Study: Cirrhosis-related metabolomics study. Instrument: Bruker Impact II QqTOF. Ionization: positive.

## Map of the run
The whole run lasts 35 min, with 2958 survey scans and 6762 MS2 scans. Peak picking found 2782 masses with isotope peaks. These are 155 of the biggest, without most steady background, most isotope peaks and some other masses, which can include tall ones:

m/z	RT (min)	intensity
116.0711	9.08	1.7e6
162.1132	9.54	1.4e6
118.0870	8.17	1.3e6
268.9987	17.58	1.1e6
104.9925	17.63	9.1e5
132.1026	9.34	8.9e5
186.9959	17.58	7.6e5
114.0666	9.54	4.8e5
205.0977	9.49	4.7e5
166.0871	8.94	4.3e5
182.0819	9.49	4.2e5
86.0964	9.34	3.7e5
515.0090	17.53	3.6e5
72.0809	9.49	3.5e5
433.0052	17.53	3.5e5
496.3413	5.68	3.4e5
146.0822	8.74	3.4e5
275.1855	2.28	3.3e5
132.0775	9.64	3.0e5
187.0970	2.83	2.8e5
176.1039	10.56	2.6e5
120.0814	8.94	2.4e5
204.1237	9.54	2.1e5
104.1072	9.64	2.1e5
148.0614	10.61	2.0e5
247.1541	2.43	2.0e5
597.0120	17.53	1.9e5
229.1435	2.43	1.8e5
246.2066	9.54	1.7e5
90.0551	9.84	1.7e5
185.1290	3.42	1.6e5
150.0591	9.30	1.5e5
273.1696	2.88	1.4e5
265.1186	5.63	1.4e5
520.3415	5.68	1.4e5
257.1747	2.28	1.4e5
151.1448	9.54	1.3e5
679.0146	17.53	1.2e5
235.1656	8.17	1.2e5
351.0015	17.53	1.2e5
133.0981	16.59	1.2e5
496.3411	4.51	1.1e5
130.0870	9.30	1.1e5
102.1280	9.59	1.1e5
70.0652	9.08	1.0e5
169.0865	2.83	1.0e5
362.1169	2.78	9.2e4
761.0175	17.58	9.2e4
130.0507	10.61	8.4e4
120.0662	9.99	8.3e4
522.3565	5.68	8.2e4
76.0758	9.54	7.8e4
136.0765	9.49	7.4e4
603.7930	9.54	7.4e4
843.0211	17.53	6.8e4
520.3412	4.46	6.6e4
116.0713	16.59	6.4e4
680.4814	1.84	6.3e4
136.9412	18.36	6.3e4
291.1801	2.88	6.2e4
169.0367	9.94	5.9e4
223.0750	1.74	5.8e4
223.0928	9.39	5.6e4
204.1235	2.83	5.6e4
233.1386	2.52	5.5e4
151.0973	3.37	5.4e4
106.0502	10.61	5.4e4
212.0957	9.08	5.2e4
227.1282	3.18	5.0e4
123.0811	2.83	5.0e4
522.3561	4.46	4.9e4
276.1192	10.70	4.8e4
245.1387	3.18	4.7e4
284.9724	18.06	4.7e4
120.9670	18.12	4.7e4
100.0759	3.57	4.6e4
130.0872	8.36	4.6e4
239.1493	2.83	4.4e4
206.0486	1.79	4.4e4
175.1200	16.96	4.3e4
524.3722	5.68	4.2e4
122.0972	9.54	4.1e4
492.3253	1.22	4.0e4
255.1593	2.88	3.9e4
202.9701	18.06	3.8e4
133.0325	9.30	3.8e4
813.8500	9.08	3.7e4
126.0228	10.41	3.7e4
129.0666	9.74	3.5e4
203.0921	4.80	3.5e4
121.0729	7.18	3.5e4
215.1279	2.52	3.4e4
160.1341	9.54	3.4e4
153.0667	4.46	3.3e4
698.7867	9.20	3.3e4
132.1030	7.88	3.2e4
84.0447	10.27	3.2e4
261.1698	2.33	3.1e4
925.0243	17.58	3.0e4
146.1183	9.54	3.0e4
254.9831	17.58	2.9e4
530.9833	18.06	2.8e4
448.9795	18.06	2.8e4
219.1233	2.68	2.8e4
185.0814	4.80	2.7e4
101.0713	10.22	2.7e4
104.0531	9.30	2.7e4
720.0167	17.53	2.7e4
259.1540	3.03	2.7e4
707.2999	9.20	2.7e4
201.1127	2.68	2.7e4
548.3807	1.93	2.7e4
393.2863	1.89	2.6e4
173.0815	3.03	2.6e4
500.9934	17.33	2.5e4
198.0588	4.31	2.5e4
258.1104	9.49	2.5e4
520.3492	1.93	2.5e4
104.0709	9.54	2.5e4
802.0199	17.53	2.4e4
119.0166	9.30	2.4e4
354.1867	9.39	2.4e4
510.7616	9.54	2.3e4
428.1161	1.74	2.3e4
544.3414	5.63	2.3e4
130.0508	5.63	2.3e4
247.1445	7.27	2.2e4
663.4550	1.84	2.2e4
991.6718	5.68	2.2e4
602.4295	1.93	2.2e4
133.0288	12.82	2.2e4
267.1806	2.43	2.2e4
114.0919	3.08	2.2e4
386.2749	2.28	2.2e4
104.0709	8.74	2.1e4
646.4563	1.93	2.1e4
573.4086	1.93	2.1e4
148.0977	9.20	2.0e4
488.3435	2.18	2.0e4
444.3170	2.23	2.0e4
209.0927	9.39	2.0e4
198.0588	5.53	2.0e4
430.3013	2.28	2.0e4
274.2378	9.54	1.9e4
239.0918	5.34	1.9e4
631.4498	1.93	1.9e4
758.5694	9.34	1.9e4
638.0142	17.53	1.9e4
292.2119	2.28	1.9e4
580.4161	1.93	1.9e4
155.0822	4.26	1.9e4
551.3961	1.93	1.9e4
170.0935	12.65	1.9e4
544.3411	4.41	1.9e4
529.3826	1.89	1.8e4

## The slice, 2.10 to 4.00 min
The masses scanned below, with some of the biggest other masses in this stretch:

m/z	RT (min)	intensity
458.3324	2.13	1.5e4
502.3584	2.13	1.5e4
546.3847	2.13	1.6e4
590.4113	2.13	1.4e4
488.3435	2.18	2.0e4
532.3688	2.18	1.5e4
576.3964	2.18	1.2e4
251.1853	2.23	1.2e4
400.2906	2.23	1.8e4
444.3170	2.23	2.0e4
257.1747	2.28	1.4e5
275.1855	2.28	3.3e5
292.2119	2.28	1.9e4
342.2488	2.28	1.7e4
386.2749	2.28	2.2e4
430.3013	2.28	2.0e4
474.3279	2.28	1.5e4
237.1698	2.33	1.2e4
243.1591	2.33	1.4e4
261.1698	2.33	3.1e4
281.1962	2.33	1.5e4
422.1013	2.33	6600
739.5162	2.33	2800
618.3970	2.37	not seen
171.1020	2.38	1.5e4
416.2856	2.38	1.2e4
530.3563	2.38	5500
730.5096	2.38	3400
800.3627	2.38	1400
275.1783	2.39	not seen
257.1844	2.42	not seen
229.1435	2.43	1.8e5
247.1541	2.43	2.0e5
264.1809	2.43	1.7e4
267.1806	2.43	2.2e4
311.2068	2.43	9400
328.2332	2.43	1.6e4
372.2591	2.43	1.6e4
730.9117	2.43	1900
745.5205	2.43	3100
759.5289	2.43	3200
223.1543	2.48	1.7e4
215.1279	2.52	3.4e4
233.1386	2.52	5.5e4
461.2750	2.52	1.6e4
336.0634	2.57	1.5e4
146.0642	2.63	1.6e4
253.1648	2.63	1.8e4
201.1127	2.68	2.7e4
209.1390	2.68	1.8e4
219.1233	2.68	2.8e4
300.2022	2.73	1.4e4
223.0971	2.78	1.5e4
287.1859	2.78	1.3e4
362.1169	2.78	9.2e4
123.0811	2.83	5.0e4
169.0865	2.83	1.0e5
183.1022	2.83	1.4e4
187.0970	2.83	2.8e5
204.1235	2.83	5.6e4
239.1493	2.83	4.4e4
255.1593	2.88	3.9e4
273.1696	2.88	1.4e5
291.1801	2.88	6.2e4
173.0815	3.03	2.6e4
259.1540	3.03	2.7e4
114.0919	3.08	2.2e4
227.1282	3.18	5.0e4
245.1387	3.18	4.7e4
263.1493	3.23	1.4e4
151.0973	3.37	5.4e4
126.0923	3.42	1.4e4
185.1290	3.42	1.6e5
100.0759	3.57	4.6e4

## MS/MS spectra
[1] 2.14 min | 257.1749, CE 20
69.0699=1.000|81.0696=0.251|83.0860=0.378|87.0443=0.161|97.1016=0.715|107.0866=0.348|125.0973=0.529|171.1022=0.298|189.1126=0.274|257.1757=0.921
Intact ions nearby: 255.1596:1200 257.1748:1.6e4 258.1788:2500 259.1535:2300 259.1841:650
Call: Ion C14H25O4+, likely [M+H]+ of C14H24O4; structure open.
Assigned peaks:
- m/z 69.0699 C5H9+
- m/z 81.0696 C6H9+
- m/z 83.0860 C6H11+
- m/z 87.0443 C4H7O2+
- m/z 97.1016 C7H13+
- m/z 107.0866 C8H11+
- m/z 125.0973 C8H13O+
- m/z 171.1022 C9H15O3+ loss of C5H10O
- m/z 189.1126 C9H17O4+ loss of C5H8
- m/z 257.1757 precursor
Chance of each structure for C14H24O4 [M+H]+:
- 30% 1,7-dioxacyclohexadecane-8,16-dione, O=C1CCCCCCCC(=O)OCCCCCO1
- 24% 3,3-dimethyl-1,5-dioxacyclotetradecane-6,14-dione, CC1(C)COC(=O)CCCCCCCC(=O)OC1
- 46% something else

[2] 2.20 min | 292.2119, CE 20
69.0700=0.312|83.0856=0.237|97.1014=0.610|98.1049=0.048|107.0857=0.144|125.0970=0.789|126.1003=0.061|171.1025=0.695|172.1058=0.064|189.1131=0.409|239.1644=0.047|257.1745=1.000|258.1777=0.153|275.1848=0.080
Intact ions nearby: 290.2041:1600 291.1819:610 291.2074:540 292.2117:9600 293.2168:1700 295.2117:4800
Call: [M+NH4]+ of C14H26O5; best candidate, uncertain: neopentyl glycol azelate, CC(C)(CO)COC(=O)CCCCCCCC(=O)O.
Assigned peaks:
- m/z 69.0700 C5H9+
- m/z 83.0856 C6H11+
- m/z 97.1014 C7H13+
- m/z 107.0857 C8H11+
- m/z 125.0970 C8H13O+
- m/z 189.1131 C9H17O4+
- m/z 239.1644 C14H23O3+ loss of 2 H2O + NH3
- m/z 257.1745 C14H25O4+ loss of H2O + NH3
- m/z 275.1848 C14H27O5+ loss of NH3
Chance of each structure for C14H26O5 [M+NH4]+:
- 54% neopentyl glycol azelate, CC(C)(CO)COC(=O)CCCCCCCC(=O)O
- 4% 9-(5-hydroxypentoxy)-9-oxononanoic acid, O=C(O)CCCCCCCC(=O)OCCCCCO
- 42% something else

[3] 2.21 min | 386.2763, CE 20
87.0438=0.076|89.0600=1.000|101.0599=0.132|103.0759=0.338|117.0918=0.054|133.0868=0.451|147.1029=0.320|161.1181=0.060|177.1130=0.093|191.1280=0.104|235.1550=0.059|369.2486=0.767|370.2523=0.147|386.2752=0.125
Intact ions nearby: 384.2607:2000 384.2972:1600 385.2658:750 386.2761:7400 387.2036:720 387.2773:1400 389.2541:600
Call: Ion C17H40NO8+, likely [M+NH4]+ of C17H36O8; structure open. Likely class: Organooxygen compounds.
Assigned peaks:
- m/z 87.0438 C4H7O2+
- m/z 89.0600 C4H9O2+
- m/z 101.0599 C5H9O2+
- m/z 103.0759 C5H11O2+
- m/z 117.0918 C6H13O2+
- m/z 133.0868 C6H13O3+
- m/z 147.1029 C7H15O3+
- m/z 161.1181 C8H17O3+
- m/z 177.1130 C8H17O4+
- m/z 191.1280 C9H19O4+
- m/z 369.2486 C17H37O8+ loss of NH3
- m/z 386.2752 precursor

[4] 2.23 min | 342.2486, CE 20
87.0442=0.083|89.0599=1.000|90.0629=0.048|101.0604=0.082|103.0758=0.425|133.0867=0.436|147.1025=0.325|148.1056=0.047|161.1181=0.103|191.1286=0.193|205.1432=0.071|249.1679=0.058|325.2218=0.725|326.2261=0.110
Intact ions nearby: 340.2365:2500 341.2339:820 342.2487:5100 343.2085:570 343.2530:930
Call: Ion C15H36NO7+, likely [M+NH4]+ of C15H32O7; structure open.
Assigned peaks:
- m/z 87.0442 C4H7O2+
- m/z 89.0599 C4H9O2+
- m/z 101.0604 C5H9O2+
- m/z 103.0758 C5H11O2+
- m/z 133.0867 C6H13O3+
- m/z 147.1025 C7H15O3+
- m/z 161.1181 C8H17O3+
- m/z 249.1679 C12H25O5+
- m/z 325.2218 C15H33O7+ loss of NH3

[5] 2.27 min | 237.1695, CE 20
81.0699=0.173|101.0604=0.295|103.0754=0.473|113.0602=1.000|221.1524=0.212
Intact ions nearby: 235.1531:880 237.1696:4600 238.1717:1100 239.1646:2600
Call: Ranked ion formulas (unconfirmed): C11H25O5+ 0.29.

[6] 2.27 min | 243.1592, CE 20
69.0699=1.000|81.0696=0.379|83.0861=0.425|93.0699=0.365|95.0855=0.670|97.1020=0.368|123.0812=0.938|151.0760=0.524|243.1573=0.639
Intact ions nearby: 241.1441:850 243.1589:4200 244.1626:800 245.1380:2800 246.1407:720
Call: Ion C13H23O4+, likely [M+H]+ of C13H22O4; structure open.
Assigned peaks:
- m/z 69.0699 C5H9+
- m/z 81.0696 C6H9+
- m/z 83.0861 C6H11+
- m/z 93.0699 C7H9+
- m/z 95.0855 C7H11+
- m/z 97.1020 C7H13+
- m/z 123.0812 C8H11O+
- m/z 243.1573 precursor

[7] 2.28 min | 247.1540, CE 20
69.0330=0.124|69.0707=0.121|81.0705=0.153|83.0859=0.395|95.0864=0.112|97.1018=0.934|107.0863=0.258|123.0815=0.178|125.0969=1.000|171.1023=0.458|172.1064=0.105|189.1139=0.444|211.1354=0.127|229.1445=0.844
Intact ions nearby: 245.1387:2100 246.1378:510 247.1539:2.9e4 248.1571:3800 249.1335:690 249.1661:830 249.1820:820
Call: Ion C12H23O5+, likely [M+H]+ of C12H22O5; structure open. Likely class: Hydroxy acids and derivatives.
Assigned peaks:
- m/z 69.0330 C4H5O+
- m/z 69.0707 C5H9+
- m/z 81.0705 C6H9+
- m/z 83.0859 C6H11+
- m/z 95.0864 C7H11+
- m/z 97.1018 C7H13+
- m/z 107.0863 C8H11+
- m/z 123.0815 C8H11O+
- m/z 125.0969 C8H13O+
- m/z 171.1023 C9H15O3+ loss of C3H8O2
- m/z 189.1139 C9H17O4+ loss of C3H6O
- m/z 211.1354 C12H19O3+ loss of 2 H2O
- m/z 229.1445 C12H21O4+ loss of H2O
Chance of each structure for C12H22O5 [M+H]+:
- 49% 9-(3-hydroxypropoxy)-9-oxononanoic acid, O=C(O)CCCCCCCC(=O)OCCCO
- 15% 9-(2-hydroxypropoxy)-9-oxononanoic acid, CC(O)COC(=O)CCCCCCCC(=O)O
- 4% 9-(1-hydroxypropan-2-yloxy)-9-oxononanoic acid, CC(CO)OC(=O)CCCCCCCC(=O)O
- 32% something else

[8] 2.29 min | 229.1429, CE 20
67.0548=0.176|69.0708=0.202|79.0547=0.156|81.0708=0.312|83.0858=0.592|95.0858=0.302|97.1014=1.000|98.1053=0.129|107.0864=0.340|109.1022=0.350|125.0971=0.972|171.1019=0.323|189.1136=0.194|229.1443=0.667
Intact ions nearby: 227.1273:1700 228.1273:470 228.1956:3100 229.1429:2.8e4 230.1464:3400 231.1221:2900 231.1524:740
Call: Elutes with scan 7, and the two masses fit one molecule, C12H22O5, as [M+H]+ there and [M+H-H2O]+ here. So this ion is probably C12H21O4+.
Assigned peaks:
- m/z 67.0548 C5H7+
- m/z 69.0708 C5H9+
- m/z 79.0547 C6H7+
- m/z 81.0708 C6H9+
- m/z 83.0858 C6H11+
- m/z 95.0858 C7H11+
- m/z 97.1014 C7H13+
- m/z 107.0864 C8H11+
- m/z 109.1022 C8H13+
- m/z 125.0971 C8H13O+
- m/z 171.1019 C9H15O3+ loss of C3H6O
- m/z 189.1136 C9H17O4+ loss of C3H4
- m/z 229.1443 precursor
Chance of each structure for C12H20O4 [M+H]+:
- 11% 2-methyl-1,4-dioxacyclotridecane-5,13-dione, CC1COC(=O)CCCCCCCC(=O)O1
- 11% 1,5-dioxacyclotetradecane-6,14-dione, O=C1CCCCCCCC(=O)OCCCO1
- 78% something else

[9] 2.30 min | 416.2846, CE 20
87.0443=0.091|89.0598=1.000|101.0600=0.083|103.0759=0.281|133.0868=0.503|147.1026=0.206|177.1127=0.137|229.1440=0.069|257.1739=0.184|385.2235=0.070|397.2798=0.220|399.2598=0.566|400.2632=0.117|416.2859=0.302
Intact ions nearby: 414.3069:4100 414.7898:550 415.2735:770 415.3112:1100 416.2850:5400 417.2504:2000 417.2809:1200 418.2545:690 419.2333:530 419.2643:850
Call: Ion C18H42NO9+, likely [M+NH4]+ of C18H38O9; structure open.
Assigned peaks:
- m/z 87.0443 C4H7O2+
- m/z 89.0598 C4H9O2+
- m/z 101.0600 C5H9O2+
- m/z 103.0759 C5H11O2+
- m/z 133.0868 C6H13O3+
- m/z 147.1026 C7H15O3+
- m/z 177.1127 C8H17O4+
- m/z 399.2598 C18H39O9+ loss of NH3
- m/z 416.2859 precursor

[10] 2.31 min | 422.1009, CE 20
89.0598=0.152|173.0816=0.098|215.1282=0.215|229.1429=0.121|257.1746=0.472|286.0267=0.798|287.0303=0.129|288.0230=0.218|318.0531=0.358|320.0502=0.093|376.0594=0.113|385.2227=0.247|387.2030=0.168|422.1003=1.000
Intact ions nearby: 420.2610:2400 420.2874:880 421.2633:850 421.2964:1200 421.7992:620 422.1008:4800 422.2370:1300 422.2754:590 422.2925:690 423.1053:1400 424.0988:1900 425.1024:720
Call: [M+H]+ of C20H20ClNO7, probably O-Des[2-aminoethyl]-O-carboxymethyl dehydroamlodipine, CCOC(=O)c1c(COCC(=O)O)nc(C)c(C(=O)OC)c1-c1ccccc1Cl.
Assigned peaks:
- m/z 89.0598 C4H9O2+
- m/z 173.0816 C8H13O4+
- m/z 286.0267 C15H9ClNO3+
- m/z 318.0531 C16H13ClNO4+
- m/z 320.0502 C19H11ClNO2+
- m/z 376.0594 C18H15ClNO6+ loss of C2H6O
- m/z 422.1003 precursor
Chance of each structure for C20H20ClNO7 [M+H]+:
- 85% O-Des[2-aminoethyl]-O-carboxymethyl dehydroamlodipine, CCOC(=O)c1c(COCC(=O)O)nc(C)c(C(=O)OC)c1-c1ccccc1Cl
- 15% something else

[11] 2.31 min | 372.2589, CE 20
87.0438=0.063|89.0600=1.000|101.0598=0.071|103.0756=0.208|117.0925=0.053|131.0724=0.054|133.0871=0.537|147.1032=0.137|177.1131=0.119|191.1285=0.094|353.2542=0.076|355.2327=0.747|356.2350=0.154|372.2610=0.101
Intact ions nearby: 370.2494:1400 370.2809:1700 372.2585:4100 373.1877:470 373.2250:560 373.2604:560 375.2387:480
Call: Ion C16H38NO8+, likely [M+NH4]+ of C16H34O8; structure open.
Assigned peaks:
- m/z 87.0438 C4H7O2+
- m/z 89.0600 C4H9O2+
- m/z 101.0598 C5H9O2+
- m/z 103.0756 C5H11O2+
- m/z 117.0925 C6H13O2+
- m/z 131.0724 C6H11O3+
- m/z 133.0871 C6H13O3+
- m/z 147.1032 C7H15O3+
- m/z 177.1131 C8H17O4+
- m/z 191.1285 C9H19O4+
- m/z 355.2327 C16H35O8+ loss of NH3
- m/z 372.2610 precursor

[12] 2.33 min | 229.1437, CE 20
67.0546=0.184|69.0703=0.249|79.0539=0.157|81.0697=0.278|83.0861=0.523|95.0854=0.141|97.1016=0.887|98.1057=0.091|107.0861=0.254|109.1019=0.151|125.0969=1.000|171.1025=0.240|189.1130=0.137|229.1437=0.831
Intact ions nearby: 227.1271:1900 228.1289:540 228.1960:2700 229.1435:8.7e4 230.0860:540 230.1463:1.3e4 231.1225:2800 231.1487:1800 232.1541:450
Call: Elutes with scan 7, and the two masses fit one molecule, C12H22O5, as [M+H]+ there and [M+H-H2O]+ here. That would make the ion C12H21O4+.
Assigned peaks:
- m/z 67.0546 C5H7+
- m/z 69.0703 C5H9+
- m/z 79.0539 C6H7+
- m/z 81.0697 C6H9+
- m/z 83.0861 C6H11+
- m/z 95.0854 C7H11+
- m/z 97.1016 C7H13+
- m/z 107.0861 C8H11+
- m/z 109.1019 C8H13+
- m/z 125.0969 C8H13O+
- m/z 171.1025 C9H15O3+ loss of C3H6O
- m/z 189.1130 C9H17O4+ loss of C3H4
- m/z 229.1437 precursor
Chance of each structure for C12H20O4 [M+H]+:
- 38% 1,5-dioxacyclotetradecane-6,14-dione, O=C1CCCCCCCC(=O)OCCCO1
- 12% 2-methyl-1,4-dioxacyclotridecane-5,13-dione, CC1COC(=O)CCCCCCCC(=O)O1
- 50% something else

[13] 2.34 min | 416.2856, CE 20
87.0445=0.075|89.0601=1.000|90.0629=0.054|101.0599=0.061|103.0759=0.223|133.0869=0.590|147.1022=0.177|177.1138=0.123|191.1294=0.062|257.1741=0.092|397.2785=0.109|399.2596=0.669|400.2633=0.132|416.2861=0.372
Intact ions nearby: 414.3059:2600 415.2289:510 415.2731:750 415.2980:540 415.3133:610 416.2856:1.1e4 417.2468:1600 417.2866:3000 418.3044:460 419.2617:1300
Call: Ion C18H42NO9+, likely [M+NH4]+ of C18H38O9; structure open. Likely class: Organooxygen compounds.
Assigned peaks:
- m/z 87.0445 C4H7O2+
- m/z 89.0601 C4H9O2+
- m/z 101.0599 C5H9O2+
- m/z 103.0759 C5H11O2+
- m/z 133.0869 C6H13O3+
- m/z 147.1022 C7H15O3+
- m/z 177.1138 C8H17O4+
- m/z 191.1294 C9H19O4+
- m/z 399.2596 C18H39O9+ loss of NH3
- m/z 416.2861 precursor
Chance of each structure for C18H38O9 [M+NH4]+:
- 21% COCCOCCOCCOCCOCCOCCOCCOCCOC
- 9% COCCOCCOCCOCCOCCOCCOCCOCCCO
- 70% something else

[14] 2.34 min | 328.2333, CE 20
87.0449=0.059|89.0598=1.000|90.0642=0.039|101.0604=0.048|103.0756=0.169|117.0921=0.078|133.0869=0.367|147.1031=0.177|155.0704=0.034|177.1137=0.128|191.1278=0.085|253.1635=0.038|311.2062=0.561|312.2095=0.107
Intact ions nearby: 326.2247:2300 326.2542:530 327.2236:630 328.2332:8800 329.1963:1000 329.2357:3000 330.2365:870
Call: Ion C14H34NO7+, likely [M+NH4]+ of C14H30O7; structure open. Likely class: Organooxygen compounds.
Assigned peaks:
- m/z 87.0449 C4H7O2+
- m/z 89.0598 C4H9O2+
- m/z 101.0604 C5H9O2+
- m/z 103.0756 C5H11O2+
- m/z 117.0921 C6H13O2+
- m/z 133.0869 C6H13O3+
- m/z 147.1031 C7H15O3+
- m/z 177.1137 C8H17O4+
- m/z 311.2062 C14H31O7+ loss of NH3
Chance of each structure for C14H30O7 [M+NH4]+:
- 10% OCCCOCCOCCOCCOCCOCCCO
- 5% OCCCOCCCOCCOCCOCCOCCO (in silico)
- 4% CC(O)COC(C)COCCOCCOCCOCCO (in silico)
- 81% something else

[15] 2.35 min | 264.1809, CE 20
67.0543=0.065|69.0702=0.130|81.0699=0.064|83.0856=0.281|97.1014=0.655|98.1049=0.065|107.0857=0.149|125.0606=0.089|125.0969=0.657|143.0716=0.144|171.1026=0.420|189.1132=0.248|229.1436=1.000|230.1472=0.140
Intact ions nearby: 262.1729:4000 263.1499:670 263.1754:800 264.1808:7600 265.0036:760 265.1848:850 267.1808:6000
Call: Elutes with scan 7, and the two masses fit one molecule, C12H22O5, as [M+H]+ there and [M+NH4]+ here. [M+NH4]+ of C12H22O5; a weak lead is 9-(3-hydroxypropoxy)-9-oxononanoic acid, O=C(O)CCCCCCCC(=O)OCCCO or something close to it.
Assigned peaks:
- m/z 67.0543 C5H7+
- m/z 69.0702 C5H9+
- m/z 81.0699 C6H9+
- m/z 83.0856 C6H11+
- m/z 97.1014 C7H13+
- m/z 107.0857 C8H11+
- m/z 125.0606 C7H9O2+
- m/z 125.0969 C8H13O+
- m/z 143.0716 C7H11O3+
- m/z 171.1026 C9H15O3+
- m/z 189.1132 C9H17O4+ loss of C3H9NO
- m/z 229.1436 C12H21O4+ loss of H2O + NH3
Chance of each structure for C12H22O5 [M+NH4]+:
- 31% 9-(3-hydroxypropoxy)-9-oxononanoic acid, O=C(O)CCCCCCCC(=O)OCCCO
- 19% 9-(2-hydroxypropoxy)-9-oxononanoic acid, CC(O)COC(=O)CCCCCCCC(=O)O
- 50% something else

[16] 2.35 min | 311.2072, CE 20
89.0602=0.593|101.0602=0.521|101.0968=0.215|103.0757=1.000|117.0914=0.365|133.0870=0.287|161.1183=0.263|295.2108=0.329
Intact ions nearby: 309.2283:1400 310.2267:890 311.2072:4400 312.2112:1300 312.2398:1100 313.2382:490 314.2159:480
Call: Appears at about the same time as scan 14, and the two masses fit one molecule, C14H30O7, as [M+NH4]+ there and [M+H]+ here. The ion is then C14H31O7+.
Assigned peaks:
- m/z 89.0602 C4H9O2+
- m/z 101.0602 C5H9O2+
- m/z 101.0968 C6H13O+
- m/z 103.0757 C5H11O2+
- m/z 117.0914 C6H13O2+
- m/z 133.0870 C6H13O3+
- m/z 161.1183 C8H17O3+
Chance of each structure for C14H30O7 [M+H]+:
- 24% COCCOCCOCCOCCOCCOCCOC
- 5% COCCOCCOCCCOCCOCCOCCO (in silico)
- 4% COCCOCCOCCOCCCOCCOCCO
- 3% CCOCCOCCOCCOCCOCCOCCO
- 64% something else

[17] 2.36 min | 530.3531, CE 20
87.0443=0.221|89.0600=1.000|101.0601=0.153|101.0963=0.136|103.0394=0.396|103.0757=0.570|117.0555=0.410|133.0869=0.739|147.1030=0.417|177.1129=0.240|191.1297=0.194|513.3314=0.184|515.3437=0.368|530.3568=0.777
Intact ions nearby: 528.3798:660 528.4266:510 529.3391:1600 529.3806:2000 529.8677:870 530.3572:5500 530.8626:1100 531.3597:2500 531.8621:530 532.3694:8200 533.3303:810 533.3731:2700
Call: Ion C24H52NO11+, likely [M+NH4]+ of C24H48O11; structure open.
Assigned peaks:
- m/z 87.0443 C4H7O2+
- m/z 89.0600 C4H9O2+
- m/z 101.0601 C5H9O2+
- m/z 101.0963 C6H13O+
- m/z 103.0394 C4H7O3+
- m/z 103.0757 C5H11O2+
- m/z 117.0555 C5H9O3+
- m/z 133.0869 C6H13O3+
- m/z 147.1030 C7H15O3+
- m/z 177.1129 C8H17O4+
- m/z 191.1297 C9H19O4+
- m/z 513.3314 C24H49O11+ loss of NH3
- m/z 530.3568 precursor
Chance of each structure for C24H48O11 [M+NH4]+:
- 16% CCCCOCCOCCOCCOCCOCCOCCOCCOCCOCCC(=O)OC
- 7% COCCOCCOCCOCCOCCOCCOCCOCCOCCC(=O)OC(C)(C)C
- 77% something else

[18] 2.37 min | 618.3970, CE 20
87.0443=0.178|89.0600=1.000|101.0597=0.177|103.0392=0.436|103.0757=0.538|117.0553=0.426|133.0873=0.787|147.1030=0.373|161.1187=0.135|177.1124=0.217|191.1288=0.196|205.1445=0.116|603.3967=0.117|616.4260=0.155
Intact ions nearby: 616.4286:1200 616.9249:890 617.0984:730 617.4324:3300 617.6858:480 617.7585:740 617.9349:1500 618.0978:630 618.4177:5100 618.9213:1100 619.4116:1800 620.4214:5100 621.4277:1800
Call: By mass alone: 103.0392 C4H7O3+, 89.0600 C4H9O2+, 87.0443 C4H7O2+. Often a marker: 89.0600 (polyethylene glycol unit); isomers are possible.

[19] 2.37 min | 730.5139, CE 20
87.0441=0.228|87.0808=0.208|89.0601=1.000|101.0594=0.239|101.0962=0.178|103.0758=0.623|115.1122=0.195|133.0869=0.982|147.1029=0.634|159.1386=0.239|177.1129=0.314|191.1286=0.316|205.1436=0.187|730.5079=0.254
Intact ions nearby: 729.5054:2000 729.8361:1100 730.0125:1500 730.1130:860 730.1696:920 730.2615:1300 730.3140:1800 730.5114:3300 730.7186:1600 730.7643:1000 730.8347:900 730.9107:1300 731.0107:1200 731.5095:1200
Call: By mass alone: 89.0601 C4H9O2+, 87.0441 C4H7O2+. Often a marker: 89.0601 (polyethylene glycol unit); isomers are possible. Ranked ion formulas (unconfirmed): C39H72NO11+ 0.11. The spectrum may be mixed.

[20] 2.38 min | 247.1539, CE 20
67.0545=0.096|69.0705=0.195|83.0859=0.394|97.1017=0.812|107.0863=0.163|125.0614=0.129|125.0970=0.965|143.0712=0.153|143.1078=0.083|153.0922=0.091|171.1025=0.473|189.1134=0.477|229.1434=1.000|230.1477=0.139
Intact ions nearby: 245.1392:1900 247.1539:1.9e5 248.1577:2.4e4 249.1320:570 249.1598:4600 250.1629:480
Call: Appears at about the same time as scan 15, and the two masses fit one molecule, C12H22O5, as [M+NH4]+ there and [M+H]+ here. That would make the ion C12H23O5+.
Assigned peaks:
- m/z 67.0545 C5H7+
- m/z 69.0705 C5H9+
- m/z 83.0859 C6H11+
- m/z 97.1017 C7H13+
- m/z 107.0863 C8H11+
- m/z 125.0614 C7H9O2+
- m/z 125.0970 C8H13O+
- m/z 143.0712 C7H11O3+
- m/z 143.1078 C8H15O2+
- m/z 153.0922 C9H13O2+
- m/z 171.1025 C9H15O3+ loss of C3H8O2
- m/z 189.1134 C9H17O4+ loss of C3H6O
- m/z 229.1434 C12H21O4+ loss of H2O
Chance of each structure for C12H22O5 [M+H]+:
- 49% 9-(3-hydroxypropoxy)-9-oxononanoic acid, O=C(O)CCCCCCCC(=O)OCCCO
- 15% 9-(2-hydroxypropoxy)-9-oxononanoic acid, CC(O)COC(=O)CCCCCCCC(=O)O
- 4% 9-(1-hydroxypropan-2-yloxy)-9-oxononanoic acid, CC(CO)OC(=O)CCCCCCCC(=O)O
- 32% something else

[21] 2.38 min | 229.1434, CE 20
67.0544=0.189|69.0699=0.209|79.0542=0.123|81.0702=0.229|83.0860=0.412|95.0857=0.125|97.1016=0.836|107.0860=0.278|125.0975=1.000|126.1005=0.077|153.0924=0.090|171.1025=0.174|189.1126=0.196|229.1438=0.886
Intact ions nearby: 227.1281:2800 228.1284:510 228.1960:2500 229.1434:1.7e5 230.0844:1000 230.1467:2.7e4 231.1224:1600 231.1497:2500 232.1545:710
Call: Elutes with scan 15, and the two masses fit one molecule, C12H22O5, as [M+NH4]+ there and [M+H-H2O]+ here. The ion is then C12H21O4+.
Assigned peaks:
- m/z 67.0544 C5H7+
- m/z 69.0699 C5H9+
- m/z 79.0542 C6H7+
- m/z 81.0702 C6H9+
- m/z 83.0860 C6H11+
- m/z 95.0857 C7H11+
- m/z 97.1016 C7H13+
- m/z 107.0860 C8H11+
- m/z 125.0975 C8H13O+
- m/z 153.0924 C9H13O2+ loss of C3H8O2
- m/z 171.1025 C9H15O3+ loss of C3H6O
- m/z 189.1126 C9H17O4+ loss of C3H4
- m/z 229.1438 precursor

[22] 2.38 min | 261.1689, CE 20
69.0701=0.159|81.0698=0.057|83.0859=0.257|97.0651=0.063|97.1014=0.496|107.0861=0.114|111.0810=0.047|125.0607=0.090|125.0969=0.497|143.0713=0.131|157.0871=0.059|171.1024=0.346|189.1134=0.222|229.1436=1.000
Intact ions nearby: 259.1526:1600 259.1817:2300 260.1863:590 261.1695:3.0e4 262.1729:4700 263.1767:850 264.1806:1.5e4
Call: Ion C13H25O5+, likely [M+H]+ of C13H24O5; structure open.
Assigned peaks:
- m/z 69.0701 C5H9+
- m/z 81.0698 C6H9+
- m/z 83.0859 C6H11+
- m/z 97.0651 C6H9O+
- m/z 97.1014 C7H13+
- m/z 107.0861 C8H11+
- m/z 111.0810 C7H11O+
- m/z 125.0607 C7H9O2+
- m/z 125.0969 C8H13O+
- m/z 143.0713 C7H11O3+
- m/z 157.0871 C8H13O3+
- m/z 171.1024 C9H15O3+ loss of C4H10O2
- m/z 189.1134 C9H17O4+ loss of C4H8O
- m/z 229.1436 C12H21O4+ loss of CH4O
Chance of each structure for C13H24O5 [M+H]+:
- 19% 9-(4-hydroxybutoxy)-9-oxononanoic acid, O=C(O)CCCCCCCC(=O)OCCCCO
- 11% COCCCOC(=O)CCCCCCCC(=O)O (in silico)
- 4% 9-(3-hydroxybutoxy)-9-oxononanoic acid, CC(O)CCOC(=O)CCCCCCCC(=O)O
- 66% something else

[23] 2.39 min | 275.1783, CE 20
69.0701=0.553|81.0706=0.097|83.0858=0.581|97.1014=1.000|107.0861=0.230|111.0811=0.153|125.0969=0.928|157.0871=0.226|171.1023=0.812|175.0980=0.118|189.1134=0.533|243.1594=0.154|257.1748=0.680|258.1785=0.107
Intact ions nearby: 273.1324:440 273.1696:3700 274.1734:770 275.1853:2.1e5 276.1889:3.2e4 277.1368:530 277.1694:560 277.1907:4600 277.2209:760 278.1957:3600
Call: By mass alone: 97.1014 C7H13+, 83.0858 C6H11+, 69.0701 C5H9+.

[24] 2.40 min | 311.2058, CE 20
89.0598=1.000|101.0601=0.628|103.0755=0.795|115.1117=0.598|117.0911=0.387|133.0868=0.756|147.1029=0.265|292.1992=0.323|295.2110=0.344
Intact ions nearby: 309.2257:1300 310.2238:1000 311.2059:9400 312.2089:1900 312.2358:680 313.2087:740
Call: Elutes with scan 14, and together they fit one molecule, C14H30O7, as [M+NH4]+ there and [M+H]+ here. So this ion is probably C14H31O7+.
Assigned peaks:
- m/z 89.0598 C4H9O2+
- m/z 101.0601 C5H9O2+
- m/z 103.0755 C5H11O2+
- m/z 115.1117 C7H15O+
- m/z 117.0911 C6H13O2+
- m/z 133.0868 C6H13O3+
- m/z 147.1029 C7H15O3+
Chance of each structure for C14H30O7 [M+H]+:
- 24% COCCOCCOCCOCCOCCOCCOC
- 5% COCCOCCOCCCOCCOCCOCCO (in silico)
- 4% COCCOCCOCCOCCCOCCOCCO
- 3% CCOCCOCCOCCOCCOCCOCCO
- 64% something else

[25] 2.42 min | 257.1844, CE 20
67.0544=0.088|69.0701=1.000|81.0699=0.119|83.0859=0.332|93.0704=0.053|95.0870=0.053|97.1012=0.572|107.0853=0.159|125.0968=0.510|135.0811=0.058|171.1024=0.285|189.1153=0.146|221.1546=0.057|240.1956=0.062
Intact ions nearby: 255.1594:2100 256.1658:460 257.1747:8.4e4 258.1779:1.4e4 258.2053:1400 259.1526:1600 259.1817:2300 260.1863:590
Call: By mass alone: 97.1012 C7H13+, 95.0870 C7H11+, 83.0859 C6H11+, 69.0701 C5H9+. Ranked ion formulas (unconfirmed): C13H25N2O3+ 0.11.

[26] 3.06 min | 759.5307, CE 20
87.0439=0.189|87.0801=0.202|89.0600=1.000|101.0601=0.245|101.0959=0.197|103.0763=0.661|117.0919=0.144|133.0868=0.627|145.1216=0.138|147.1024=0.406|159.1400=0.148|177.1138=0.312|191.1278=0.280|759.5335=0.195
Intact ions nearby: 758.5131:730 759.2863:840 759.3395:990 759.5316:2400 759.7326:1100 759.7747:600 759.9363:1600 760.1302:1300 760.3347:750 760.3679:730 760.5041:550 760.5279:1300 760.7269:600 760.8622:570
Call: By mass alone: 89.0600 C4H9O2+, 87.0439 C4H7O2+. Often a marker: 89.0600 (polyethylene glycol unit); isomers are possible. Ranked ion formulas (unconfirmed): C41H75O12+ 0.13. The spectrum may be mixed.

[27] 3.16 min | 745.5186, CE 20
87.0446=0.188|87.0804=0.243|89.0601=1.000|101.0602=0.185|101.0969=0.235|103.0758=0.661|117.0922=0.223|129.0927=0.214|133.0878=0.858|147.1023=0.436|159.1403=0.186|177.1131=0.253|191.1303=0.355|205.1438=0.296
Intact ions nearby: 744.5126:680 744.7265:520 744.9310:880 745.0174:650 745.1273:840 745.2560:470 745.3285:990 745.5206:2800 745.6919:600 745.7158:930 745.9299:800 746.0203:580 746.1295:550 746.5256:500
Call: By mass alone: 159.1403 C9H19O2+, 89.0601 C4H9O2+, 87.0446 C4H7O2+. Often a marker: 89.0601 (polyethylene glycol unit); isomers are possible. The spectrum may be mixed.

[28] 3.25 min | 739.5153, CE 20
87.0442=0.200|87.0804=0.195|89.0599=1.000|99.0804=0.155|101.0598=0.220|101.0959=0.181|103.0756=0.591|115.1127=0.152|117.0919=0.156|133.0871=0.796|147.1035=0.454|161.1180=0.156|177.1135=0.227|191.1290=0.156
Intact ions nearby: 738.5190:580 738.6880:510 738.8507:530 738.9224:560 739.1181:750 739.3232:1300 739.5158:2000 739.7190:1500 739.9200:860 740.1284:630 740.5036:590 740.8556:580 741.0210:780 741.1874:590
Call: By mass alone: 89.0599 C4H9O2+, 87.0442 C4H7O2+. Often a marker: 89.0599 (polyethylene glycol unit); isomers are possible. Ranked ion formulas (unconfirmed): C38H76O11P+ 0.14. The spectrum may be mixed.

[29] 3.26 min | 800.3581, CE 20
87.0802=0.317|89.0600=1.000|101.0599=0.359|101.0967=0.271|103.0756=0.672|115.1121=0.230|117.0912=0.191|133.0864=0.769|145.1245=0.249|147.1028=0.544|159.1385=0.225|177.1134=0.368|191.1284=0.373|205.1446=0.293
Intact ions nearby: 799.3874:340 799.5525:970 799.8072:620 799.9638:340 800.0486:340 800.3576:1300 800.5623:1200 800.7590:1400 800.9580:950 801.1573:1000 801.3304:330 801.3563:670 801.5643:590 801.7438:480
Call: By mass alone: 89.0600 C4H9O2+. Often a marker: 89.0600 (polyethylene glycol unit); isomers are possible. The spectrum may be mixed.

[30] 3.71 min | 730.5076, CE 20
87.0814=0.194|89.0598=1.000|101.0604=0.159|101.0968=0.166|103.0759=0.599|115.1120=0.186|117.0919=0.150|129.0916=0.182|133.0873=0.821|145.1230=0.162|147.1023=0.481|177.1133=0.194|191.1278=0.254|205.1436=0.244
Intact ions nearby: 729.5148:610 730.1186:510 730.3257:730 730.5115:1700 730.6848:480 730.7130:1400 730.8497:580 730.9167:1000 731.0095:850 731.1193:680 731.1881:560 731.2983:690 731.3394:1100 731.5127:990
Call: By mass alone: 89.0598 C4H9O2+. Often a marker: 89.0598 (polyethylene glycol unit); isomers are possible. Ranked ion formulas (unconfirmed): C39H73NO9P+ 0.22; C39H72NO11+ 0.12. The spectrum may be mixed.

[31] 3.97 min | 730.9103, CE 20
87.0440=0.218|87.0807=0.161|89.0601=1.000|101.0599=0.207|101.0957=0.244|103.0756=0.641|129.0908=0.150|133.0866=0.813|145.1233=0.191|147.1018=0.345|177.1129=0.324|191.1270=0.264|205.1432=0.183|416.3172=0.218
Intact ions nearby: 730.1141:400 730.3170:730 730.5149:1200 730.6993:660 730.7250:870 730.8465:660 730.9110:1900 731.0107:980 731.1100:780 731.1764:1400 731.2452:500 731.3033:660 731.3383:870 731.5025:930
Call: By mass alone: 89.0601 C4H9O2+, 87.0440 C4H7O2+. Often a marker: 89.0601 (polyethylene glycol unit); isomers are possible. The spectrum may be mixed.

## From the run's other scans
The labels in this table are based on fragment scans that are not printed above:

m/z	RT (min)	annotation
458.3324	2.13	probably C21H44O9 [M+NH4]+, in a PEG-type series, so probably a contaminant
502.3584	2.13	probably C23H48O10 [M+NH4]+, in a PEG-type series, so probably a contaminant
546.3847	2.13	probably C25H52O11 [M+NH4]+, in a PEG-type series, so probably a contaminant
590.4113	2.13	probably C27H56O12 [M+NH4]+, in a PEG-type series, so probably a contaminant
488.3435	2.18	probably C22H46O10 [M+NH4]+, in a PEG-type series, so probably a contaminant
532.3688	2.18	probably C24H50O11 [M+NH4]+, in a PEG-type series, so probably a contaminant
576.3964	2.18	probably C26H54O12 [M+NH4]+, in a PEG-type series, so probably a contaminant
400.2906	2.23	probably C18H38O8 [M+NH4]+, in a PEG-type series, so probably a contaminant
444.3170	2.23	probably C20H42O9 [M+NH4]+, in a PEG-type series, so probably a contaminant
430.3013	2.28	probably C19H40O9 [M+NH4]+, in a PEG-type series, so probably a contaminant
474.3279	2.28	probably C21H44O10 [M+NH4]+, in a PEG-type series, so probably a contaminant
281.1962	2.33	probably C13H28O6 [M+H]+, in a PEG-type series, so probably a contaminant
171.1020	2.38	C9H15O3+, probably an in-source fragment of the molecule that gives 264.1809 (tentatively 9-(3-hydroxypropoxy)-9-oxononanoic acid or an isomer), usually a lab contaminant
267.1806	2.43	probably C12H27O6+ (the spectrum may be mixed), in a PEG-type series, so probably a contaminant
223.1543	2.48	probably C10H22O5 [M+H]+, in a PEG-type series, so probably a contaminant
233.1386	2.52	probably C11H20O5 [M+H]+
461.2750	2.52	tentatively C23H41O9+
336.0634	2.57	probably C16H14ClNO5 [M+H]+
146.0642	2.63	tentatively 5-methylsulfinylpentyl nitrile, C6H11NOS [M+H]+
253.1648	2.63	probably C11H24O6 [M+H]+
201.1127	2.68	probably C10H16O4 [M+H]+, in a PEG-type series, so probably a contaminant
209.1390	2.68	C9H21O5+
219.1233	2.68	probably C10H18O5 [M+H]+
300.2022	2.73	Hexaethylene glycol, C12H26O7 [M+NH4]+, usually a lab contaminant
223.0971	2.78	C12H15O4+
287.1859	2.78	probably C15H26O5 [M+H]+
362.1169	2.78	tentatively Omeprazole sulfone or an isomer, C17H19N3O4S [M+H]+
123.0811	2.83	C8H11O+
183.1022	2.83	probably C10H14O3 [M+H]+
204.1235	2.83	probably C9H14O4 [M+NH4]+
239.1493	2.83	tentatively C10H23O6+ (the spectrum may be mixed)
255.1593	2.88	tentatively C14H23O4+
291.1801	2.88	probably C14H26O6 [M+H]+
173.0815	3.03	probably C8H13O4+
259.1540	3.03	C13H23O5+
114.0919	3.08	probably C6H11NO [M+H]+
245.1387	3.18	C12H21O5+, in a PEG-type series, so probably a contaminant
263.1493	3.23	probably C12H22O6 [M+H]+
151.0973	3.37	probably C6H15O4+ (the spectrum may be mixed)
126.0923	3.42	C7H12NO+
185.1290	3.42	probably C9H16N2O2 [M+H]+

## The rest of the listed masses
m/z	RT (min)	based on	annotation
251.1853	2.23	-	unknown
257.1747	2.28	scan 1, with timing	probably [M+H-H2O]+ of the molecule that gives 292.2119 (tentatively neopentyl glycol azelate), usually a lab contaminant
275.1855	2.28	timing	probably [M+H]+ of the molecule that gives 292.2119 (tentatively neopentyl glycol azelate), usually a lab contaminant
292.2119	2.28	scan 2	tentatively neopentyl glycol azelate, C14H26O5 [M+NH4]+, usually a lab contaminant
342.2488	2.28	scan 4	probably C15H32O7 [M+NH4]+, in a PEG-type series, so probably a contaminant
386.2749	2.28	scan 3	probably C17H36O8 [M+NH4]+, in a PEG-type series, so probably a contaminant
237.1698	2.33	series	probably a PEG-type polymer or detergent, one of a series 44.026 Da apart in neutral mass
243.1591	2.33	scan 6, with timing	probably [M+H-H2O]+ of the molecule that gives 261.1698 (C13H24O5)
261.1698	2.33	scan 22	probably C13H24O5 [M+H]+
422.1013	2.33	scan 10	likely O-Des[2-aminoethyl]-O-carboxymethyl dehydroamlodipine, C20H20ClNO7 [M+H]+
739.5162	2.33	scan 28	unknown
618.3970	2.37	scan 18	unknown
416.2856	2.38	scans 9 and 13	probably C18H38O9 [M+NH4]+, in a PEG-type series, so probably a contaminant
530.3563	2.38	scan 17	probably C24H48O11 [M+NH4]+, in a PEG-type series, so probably a contaminant
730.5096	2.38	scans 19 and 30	unknown
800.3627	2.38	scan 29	unknown
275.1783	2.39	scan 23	unknown
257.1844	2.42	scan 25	unknown
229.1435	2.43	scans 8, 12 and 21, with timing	probably [M+H-H2O]+ of the molecule that gives 264.1809 (tentatively 9-(3-hydroxypropoxy)-9-oxononanoic acid or an isomer), usually a lab contaminant
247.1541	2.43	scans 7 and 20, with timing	probably [M+H]+ of the molecule that gives 264.1809 (tentatively 9-(3-hydroxypropoxy)-9-oxononanoic acid or an isomer), usually a lab contaminant
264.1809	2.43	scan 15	tentatively 9-(3-hydroxypropoxy)-9-oxononanoic acid or an isomer, C12H22O5 [M+NH4]+, usually a lab contaminant
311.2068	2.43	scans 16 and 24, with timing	probably [M+H]+ of the molecule that gives 328.2332 (C14H30O7), in a PEG-type series, so probably a contaminant
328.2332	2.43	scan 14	probably C14H30O7 [M+NH4]+, in a PEG-type series, so probably a contaminant
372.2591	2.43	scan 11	probably C16H34O8 [M+NH4]+, in a PEG-type series, so probably a contaminant
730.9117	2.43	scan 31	unknown
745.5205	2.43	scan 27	unknown
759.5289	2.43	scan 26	unknown
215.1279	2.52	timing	probably [M+H-H2O]+ of the molecule that gives 233.1386 (C11H20O5)
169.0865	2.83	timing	probably [M+H-H2O]+ of the molecule that gives 204.1235 (C9H14O4)
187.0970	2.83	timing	probably [M+H]+ of the molecule that gives 204.1235 (C9H14O4)
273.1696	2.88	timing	probably [M+H-H2O]+ of the molecule that gives 291.1801 (C14H26O6)
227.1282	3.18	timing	probably [M+H-2H2O]+ of the molecule that gives 263.1493 (C12H22O6)
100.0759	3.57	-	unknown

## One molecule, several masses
- At 2.28 min, 3 masses probably come from one molecule, tentatively neopentyl glycol azelate (C14H26O5), usually a lab contaminant: 292.2119 [M+NH4]+, 275.1855 [M+H]+ and 257.1747 [M+H-H2O]+.
- At 2.33 min, 2 masses probably come from one molecule, C13H24O5: 261.1698 [M+H]+ and 243.1591 [M+H-H2O]+.
- At 2.43 min, 4 masses probably come from one molecule, tentatively 9-(3-hydroxypropoxy)-9-oxononanoic acid or an isomer (C12H22O5), usually a lab contaminant: 264.1809 [M+NH4]+, 247.1541 [M+H]+, 229.1435 [M+H-H2O]+ and 171.1020 fragment.
- At 2.43 min, 2 masses probably come from one molecule, C14H30O7, in a PEG-type series, so probably a contaminant: 328.2332 [M+NH4]+ and 311.2068 [M+H]+.
- At 2.52 min, 2 masses probably come from one molecule, C11H20O5: 233.1386 [M+H]+ and 215.1279 [M+H-H2O]+.
- At 2.83 min, 3 masses probably come from one molecule, C9H14O4: 204.1235 [M+NH4]+, 187.0970 [M+H]+ and 169.0865 [M+H-H2O]+.
- At 2.88 min, 2 masses probably come from one molecule, C14H26O6: 291.1801 [M+H]+ and 273.1696 [M+H-H2O]+.
- At 3.23 min, 2 masses probably come from one molecule, C12H22O6: 263.1493 [M+H]+ and 227.1282 [M+H-2H2O]+.